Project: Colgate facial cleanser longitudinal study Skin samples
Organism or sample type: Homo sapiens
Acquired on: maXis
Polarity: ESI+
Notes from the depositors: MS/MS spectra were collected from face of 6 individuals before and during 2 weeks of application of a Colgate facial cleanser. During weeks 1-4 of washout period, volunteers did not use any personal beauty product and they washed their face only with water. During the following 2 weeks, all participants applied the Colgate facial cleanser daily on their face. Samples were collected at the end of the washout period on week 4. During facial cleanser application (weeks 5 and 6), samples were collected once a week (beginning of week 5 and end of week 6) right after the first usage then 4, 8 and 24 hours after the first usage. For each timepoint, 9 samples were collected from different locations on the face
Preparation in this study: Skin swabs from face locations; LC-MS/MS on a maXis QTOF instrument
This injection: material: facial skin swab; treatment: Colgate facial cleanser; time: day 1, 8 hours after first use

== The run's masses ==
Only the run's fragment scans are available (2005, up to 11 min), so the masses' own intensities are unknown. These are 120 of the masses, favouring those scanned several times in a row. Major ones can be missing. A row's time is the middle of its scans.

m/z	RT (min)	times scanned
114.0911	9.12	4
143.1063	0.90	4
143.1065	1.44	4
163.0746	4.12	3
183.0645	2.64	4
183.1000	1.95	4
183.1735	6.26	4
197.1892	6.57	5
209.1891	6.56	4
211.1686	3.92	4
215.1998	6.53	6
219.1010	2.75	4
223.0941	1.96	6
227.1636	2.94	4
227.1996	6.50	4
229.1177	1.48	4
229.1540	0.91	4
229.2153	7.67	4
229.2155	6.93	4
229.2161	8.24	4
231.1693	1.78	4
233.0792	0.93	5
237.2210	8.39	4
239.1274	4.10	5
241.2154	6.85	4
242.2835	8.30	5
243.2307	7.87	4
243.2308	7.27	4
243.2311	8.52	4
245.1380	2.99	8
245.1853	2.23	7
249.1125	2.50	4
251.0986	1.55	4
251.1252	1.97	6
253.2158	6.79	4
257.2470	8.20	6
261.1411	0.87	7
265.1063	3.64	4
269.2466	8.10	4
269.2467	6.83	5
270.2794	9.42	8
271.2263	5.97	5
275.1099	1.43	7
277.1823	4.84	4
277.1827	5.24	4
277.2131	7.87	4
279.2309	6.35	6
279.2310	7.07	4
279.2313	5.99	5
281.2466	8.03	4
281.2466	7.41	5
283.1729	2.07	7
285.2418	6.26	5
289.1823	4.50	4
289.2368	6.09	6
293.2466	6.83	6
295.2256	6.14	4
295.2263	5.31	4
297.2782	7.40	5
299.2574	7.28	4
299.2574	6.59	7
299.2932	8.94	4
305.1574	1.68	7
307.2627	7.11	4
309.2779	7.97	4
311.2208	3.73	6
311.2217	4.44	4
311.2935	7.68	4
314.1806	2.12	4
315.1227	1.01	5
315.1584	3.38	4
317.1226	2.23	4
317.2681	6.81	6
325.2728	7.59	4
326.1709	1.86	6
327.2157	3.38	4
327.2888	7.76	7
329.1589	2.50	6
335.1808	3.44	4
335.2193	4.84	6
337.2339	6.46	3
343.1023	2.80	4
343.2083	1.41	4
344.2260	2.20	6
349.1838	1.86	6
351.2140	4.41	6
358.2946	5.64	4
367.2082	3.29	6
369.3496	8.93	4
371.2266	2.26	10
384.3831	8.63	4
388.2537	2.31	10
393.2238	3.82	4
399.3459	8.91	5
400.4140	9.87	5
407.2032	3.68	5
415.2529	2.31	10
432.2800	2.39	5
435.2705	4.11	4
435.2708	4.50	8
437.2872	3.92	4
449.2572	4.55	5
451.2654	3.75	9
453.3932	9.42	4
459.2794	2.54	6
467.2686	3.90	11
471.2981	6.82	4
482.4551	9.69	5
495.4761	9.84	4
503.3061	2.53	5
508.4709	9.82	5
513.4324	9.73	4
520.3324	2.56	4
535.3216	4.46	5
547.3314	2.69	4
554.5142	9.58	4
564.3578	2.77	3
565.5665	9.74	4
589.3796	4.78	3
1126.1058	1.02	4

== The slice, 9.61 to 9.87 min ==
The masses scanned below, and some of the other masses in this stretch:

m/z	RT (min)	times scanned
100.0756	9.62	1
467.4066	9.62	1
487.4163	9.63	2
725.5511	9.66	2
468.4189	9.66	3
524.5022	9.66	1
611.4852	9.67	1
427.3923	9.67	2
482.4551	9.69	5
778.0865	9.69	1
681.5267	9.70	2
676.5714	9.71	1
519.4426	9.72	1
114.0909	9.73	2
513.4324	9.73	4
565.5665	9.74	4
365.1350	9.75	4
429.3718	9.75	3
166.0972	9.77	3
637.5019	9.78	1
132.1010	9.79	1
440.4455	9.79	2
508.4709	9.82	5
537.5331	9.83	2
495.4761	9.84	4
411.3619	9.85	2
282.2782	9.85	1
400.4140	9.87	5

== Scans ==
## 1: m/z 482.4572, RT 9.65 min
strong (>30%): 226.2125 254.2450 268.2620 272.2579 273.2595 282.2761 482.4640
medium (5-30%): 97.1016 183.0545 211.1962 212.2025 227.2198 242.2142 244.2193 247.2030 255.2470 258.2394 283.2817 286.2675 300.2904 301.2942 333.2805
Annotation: Likely formula C30H59NO3 ([M+H]+, ion C30H60NO3+). Estimated probability 0.89. Class: Fatty Acyls. A better scan would help confirm this.
Peak formulas, by exact mass: 300.2904 = C18H38NO2+; 282.2761 = C18H36NO+; 272.2579 = C16H34NO2+; 268.2620 = C17H34NO+; 254.2450 = C16H32NO+; 247.2030 = C17H27O+; 97.1016 = C7H13+

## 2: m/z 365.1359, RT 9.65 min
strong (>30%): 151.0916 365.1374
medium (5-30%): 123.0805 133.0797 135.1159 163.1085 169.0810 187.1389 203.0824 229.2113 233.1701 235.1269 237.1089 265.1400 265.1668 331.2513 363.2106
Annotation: Best ion formula, uncertain: C20H22NaO5+. Another ion of the same compound would help confirm this.

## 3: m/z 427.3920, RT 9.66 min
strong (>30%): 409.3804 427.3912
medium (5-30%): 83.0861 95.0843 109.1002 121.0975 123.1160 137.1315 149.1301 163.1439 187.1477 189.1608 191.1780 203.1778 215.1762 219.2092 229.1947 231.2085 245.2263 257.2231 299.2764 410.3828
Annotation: Ion formula C30H51O+; adduct and structure open. Estimated probability 1.00. Class: Prenol lipids.
Peak formulas, by exact mass: 427.3912 = C30H51O+ precursor; 409.3804 = C30H49+ (H2O lost); 245.2263 = C18H29+; 231.2085 = C17H27+; 229.1947 = C17H25+; 219.2092 = C16H27+; 203.1778 = C15H23+; 191.1780 = C14H23+; 187.1477 = C14H19+; 137.1315 = C10H17+; 123.1160 = C9H15+; 109.1002 = C8H13+; 95.0843 = C7H11+; 83.0861 = C6H11+
Possible structures (probability): obtusifoliol, C=C(CCC(C)C1CCC2(C)C3=C(CCC12C)C1(C)CCC(O)C(C)C1CC3)C(C)C as [M+H]+: 8%; Butyrospermol, CC(C)=CCCC(C)C1CCC2(C)C3=CCC4C(C)(C)C(O)CCC4(C)C3CCC12C as [M+H]+: 5%; lanosterol, CC(C)=CCCC(C)C1CCC2(C)C3=C(CCC12C)C1(C)CCC(O)C(C)(C)C1CC3 as [M+H]+: 4%; CC(CCCC(C)(C)O)C1CCC2(C)C3=C(CCC12C)C1(C)CCC(O)C(C)(C)C1CC3 as [M+H-H2O]+: 4%; not listed: 79%

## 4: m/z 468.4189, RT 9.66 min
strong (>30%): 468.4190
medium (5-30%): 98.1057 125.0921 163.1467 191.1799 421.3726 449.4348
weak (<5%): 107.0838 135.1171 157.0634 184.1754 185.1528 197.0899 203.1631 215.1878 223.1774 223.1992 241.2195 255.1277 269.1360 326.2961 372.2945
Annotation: Low-mass fragments fit 135.1171 C10H15+. No confident formula. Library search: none.

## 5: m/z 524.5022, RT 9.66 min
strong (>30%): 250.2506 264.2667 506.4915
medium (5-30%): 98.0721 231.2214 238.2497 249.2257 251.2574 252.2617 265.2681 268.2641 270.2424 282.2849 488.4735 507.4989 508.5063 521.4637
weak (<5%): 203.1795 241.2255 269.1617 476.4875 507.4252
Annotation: Likely formula C33H65NO3 ([M+H]+, ion C33H66NO3+). Estimated probability 0.96. Class: Sphingolipids.
Peak formulas, by exact mass: 506.4915 = C33H64NO2+ (H2O lost); 270.2424 = C16H32NO2+; 268.2641 = C17H34NO+; 264.2667 = C18H34N+; 250.2506 = C17H32N+; 203.1795 = C15H23+

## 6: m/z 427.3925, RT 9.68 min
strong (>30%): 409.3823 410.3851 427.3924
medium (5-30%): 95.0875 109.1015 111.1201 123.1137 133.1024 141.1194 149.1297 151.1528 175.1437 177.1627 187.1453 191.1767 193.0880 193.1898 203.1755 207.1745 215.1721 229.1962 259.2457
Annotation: Ion formula C30H51O+; adduct and structure open.

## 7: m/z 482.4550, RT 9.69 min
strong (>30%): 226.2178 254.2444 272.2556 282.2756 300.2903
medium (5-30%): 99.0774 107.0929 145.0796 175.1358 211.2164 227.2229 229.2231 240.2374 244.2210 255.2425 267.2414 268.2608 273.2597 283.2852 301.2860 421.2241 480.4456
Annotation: Ion formula C30H60NO3+; adduct and structure open. A better scan would help confirm this.

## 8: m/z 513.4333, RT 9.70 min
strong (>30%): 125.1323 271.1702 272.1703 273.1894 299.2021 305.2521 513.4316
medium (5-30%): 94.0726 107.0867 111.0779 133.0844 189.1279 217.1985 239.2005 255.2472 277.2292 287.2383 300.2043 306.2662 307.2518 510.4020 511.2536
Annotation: Low-mass fragments fit 125.1323 C9H17+. No confident formula. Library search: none.

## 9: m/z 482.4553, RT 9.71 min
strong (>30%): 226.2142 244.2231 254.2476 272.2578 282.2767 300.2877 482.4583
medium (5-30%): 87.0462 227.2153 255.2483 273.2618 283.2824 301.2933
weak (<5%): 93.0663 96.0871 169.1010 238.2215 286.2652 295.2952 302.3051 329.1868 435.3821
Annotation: Likely formula C30H59NO3 ([M+H]+, ion C30H60NO3+). A better scan would help confirm this. Estimated probability 0.89.
Peak formulas, by exact mass: 482.4583 = C30H60NO3+ precursor; 302.3051 = C18H40NO2+; 300.2877 = C18H38NO2+; 282.2767 = C18H36NO+; 272.2578 = C16H34NO2+; 254.2476 = C16H32NO+; 226.2142 = C14H28NO+

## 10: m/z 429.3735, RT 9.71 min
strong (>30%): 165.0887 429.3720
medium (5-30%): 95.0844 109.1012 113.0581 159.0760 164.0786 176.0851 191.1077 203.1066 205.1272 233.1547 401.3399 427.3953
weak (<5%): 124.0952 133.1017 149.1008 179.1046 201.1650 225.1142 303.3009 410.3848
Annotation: Best ion formula, uncertain: C29H49O2+.

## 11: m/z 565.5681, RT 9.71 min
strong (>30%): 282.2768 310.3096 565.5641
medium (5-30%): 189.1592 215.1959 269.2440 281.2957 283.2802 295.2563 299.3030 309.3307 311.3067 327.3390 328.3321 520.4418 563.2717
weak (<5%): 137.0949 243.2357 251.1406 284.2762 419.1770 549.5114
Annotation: Likely N-[2-(hexadecanoylamino)ethyl]octadecanamide, CCCCCCCCCCCCCCCCCC(=O)NCCNC(=O)CCCCCCCCCCCCCCC or a close isomer (C36H72N2O2, [M+H]+). Estimated probability 0.70.
Peak formulas, by exact mass: 565.5641 = C36H73N2O2+ precursor; 311.3067 = C19H39N2O+; 310.3096 = C20H40NO+; 299.3030 = C18H39N2O+; 282.2768 = C18H36NO+; 281.2957 = C18H37N2+; 189.1592 = C9H21N2O2+; 137.0949 = C9H13O+

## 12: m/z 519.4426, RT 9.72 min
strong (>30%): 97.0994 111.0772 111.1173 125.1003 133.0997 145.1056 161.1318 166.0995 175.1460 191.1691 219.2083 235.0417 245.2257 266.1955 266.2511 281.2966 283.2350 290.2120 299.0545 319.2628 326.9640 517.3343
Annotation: Low-mass fragments fit 161.1318 C12H17+, 111.1173 C8H15+. No confident formula. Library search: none.

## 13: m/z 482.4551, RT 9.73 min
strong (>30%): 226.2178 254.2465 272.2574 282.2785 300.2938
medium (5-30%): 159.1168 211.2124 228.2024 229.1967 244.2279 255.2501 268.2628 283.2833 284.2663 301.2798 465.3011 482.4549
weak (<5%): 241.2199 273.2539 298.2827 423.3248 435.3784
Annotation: Likely formula C30H59NO3 ([M+H]+, ion C30H60NO3+). A better scan would help confirm this. Estimated probability 0.89.
Peak formulas, by exact mass: 482.4549 = C30H60NO3+ precursor; 282.2785 = C18H36NO+; 272.2574 = C16H34NO2+; 268.2628 = C17H34NO+; 254.2465 = C16H32NO+; 244.2279 = C14H30NO2+; 159.1168 = C12H15+

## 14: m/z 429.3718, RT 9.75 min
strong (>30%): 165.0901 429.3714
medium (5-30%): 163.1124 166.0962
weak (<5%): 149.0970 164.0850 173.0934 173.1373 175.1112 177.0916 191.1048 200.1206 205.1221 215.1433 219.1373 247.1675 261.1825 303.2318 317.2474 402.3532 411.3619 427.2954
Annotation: Ion formula C29H49O2+; adduct and structure open. Estimated probability 0.94. Class: Prenol lipids.
Peak formulas, by exact mass: 429.3714 = C29H49O2+ precursor; 411.3619 = C29H47O+ (H2O lost); 317.2474 = C21H33O2+; 261.1825 = C17H25O2+; 219.1373 = C14H19O2+; 215.1433 = C15H19O+; 205.1221 = C13H17O2+; 191.1048 = C12H15O2+; 177.0916 = C11H13O2+; 175.1112 = C12H15O+; 165.0901 = C10H13O2+; 163.1124 = C11H15O+

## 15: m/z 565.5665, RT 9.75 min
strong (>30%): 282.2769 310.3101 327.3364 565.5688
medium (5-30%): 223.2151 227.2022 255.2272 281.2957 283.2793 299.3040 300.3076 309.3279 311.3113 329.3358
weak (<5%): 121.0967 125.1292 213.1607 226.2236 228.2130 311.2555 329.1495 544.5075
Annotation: Likely N-[2-(hexadecanoylamino)ethyl]octadecanamide, CCCCCCCCCCCCCCCCCC(=O)NCCNC(=O)CCCCCCCCCCCCCCC or a close isomer (C36H72N2O2, [M+H]+). Estimated probability 0.71.
Peak formulas, by exact mass: 565.5688 = C36H73N2O2+ precursor; 327.3364 = C20H43N2O+; 310.3101 = C20H40NO+; 309.3279 = C20H41N2+; 299.3040 = C18H39N2O+; 282.2769 = C18H36NO+; 281.2957 = C18H37N2+; 223.2151 = C14H27N2+

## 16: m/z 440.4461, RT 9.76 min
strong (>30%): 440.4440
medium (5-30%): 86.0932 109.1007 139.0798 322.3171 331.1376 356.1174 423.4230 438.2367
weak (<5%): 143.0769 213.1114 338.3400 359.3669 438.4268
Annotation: Best ion formula, uncertain: C28H58NO2+.

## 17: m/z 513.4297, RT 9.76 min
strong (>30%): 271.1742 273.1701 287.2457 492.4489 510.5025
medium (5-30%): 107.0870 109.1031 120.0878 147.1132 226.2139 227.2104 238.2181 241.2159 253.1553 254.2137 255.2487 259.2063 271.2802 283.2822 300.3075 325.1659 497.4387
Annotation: Best ion formula, uncertain: C32H58NaO3+. Another ion of the same compound would help confirm this. Much of the strong signal is not assigned to this ion.

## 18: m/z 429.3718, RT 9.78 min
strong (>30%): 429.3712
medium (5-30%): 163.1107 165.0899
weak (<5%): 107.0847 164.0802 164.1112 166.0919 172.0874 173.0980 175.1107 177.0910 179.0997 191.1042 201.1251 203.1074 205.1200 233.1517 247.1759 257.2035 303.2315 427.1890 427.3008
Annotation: Ion formula C29H49O2+; adduct and structure open. Estimated probability 0.99.
Peak formulas, by exact mass: 429.3712 = C29H49O2+ precursor; 303.2315 = C20H31O2+; 233.1517 = C15H21O2+; 205.1200 = C13H17O2+; 203.1074 = C13H15O2+; 177.0910 = C11H13O2+; 175.1107 = C12H15O+; 165.0899 = C10H13O2+; 163.1107 = C11H15O+; 107.0847 = C8H11+

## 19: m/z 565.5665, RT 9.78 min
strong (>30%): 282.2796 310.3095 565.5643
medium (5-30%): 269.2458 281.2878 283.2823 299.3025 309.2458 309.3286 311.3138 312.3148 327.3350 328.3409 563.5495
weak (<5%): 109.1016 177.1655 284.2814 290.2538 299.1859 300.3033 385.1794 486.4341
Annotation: Tentatively N-[2-(hexadecanoylamino)ethyl]octadecanamide, CCCCCCCCCCCCCCCCCC(=O)NCCNC(=O)CCCCCCCCCCCCCCC or a related isomer (C36H72N2O2, [M+H]+). Estimated probability 0.60.
Peak formulas, by exact mass: 565.5643 = C36H73N2O2+ precursor; 327.3350 = C20H43N2O+; 310.3095 = C20H40NO+; 299.3025 = C18H39N2O+; 282.2796 = C18H36NO+; 269.2458 = C17H33O2+

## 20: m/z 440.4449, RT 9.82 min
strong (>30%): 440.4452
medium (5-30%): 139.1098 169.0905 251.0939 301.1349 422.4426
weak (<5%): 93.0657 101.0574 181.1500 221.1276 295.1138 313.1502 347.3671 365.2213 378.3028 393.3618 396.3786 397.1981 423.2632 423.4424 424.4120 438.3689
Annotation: Best ion formula, uncertain: C28H58NO2+. A better scan would help confirm this.

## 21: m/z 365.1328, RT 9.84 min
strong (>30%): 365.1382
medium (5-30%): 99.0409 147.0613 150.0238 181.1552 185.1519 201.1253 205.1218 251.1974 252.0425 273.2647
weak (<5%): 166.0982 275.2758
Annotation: Best ion formula, uncertain: C20H22NaO5+. Another ion of the same compound would help confirm this.

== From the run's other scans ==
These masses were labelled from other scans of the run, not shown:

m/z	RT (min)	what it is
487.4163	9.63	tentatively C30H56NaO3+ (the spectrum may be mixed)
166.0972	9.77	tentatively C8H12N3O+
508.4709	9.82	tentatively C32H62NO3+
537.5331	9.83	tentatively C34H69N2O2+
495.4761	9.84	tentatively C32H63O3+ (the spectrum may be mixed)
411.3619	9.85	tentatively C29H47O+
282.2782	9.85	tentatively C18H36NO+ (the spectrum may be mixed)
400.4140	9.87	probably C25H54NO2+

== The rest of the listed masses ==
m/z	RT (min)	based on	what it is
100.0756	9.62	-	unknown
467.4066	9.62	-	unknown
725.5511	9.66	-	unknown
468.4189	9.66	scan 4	unknown
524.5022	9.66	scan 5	probably C33H65NO3 [M+H]+
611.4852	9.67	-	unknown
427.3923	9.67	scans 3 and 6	C30H51O+
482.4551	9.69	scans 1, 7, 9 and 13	probably C30H59NO3 [M+H]+
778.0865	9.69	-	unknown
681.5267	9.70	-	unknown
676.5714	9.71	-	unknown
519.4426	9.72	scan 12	unknown
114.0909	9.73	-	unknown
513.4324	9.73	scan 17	tentatively C32H58NaO3+ (the spectrum may be mixed)
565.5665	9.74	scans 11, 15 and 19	likely N-[2-(hexadecanoylamino)ethyl]octadecanamide or an isomer, C36H72N2O2 [M+H]+, usually a lab contaminant
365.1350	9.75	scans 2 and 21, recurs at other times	tentatively C20H22NaO5+ (perhaps background, or a peak's tail)
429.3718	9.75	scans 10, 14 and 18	tentatively C29H49O2+
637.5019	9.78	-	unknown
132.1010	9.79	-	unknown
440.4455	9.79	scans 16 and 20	tentatively C28H58NO2+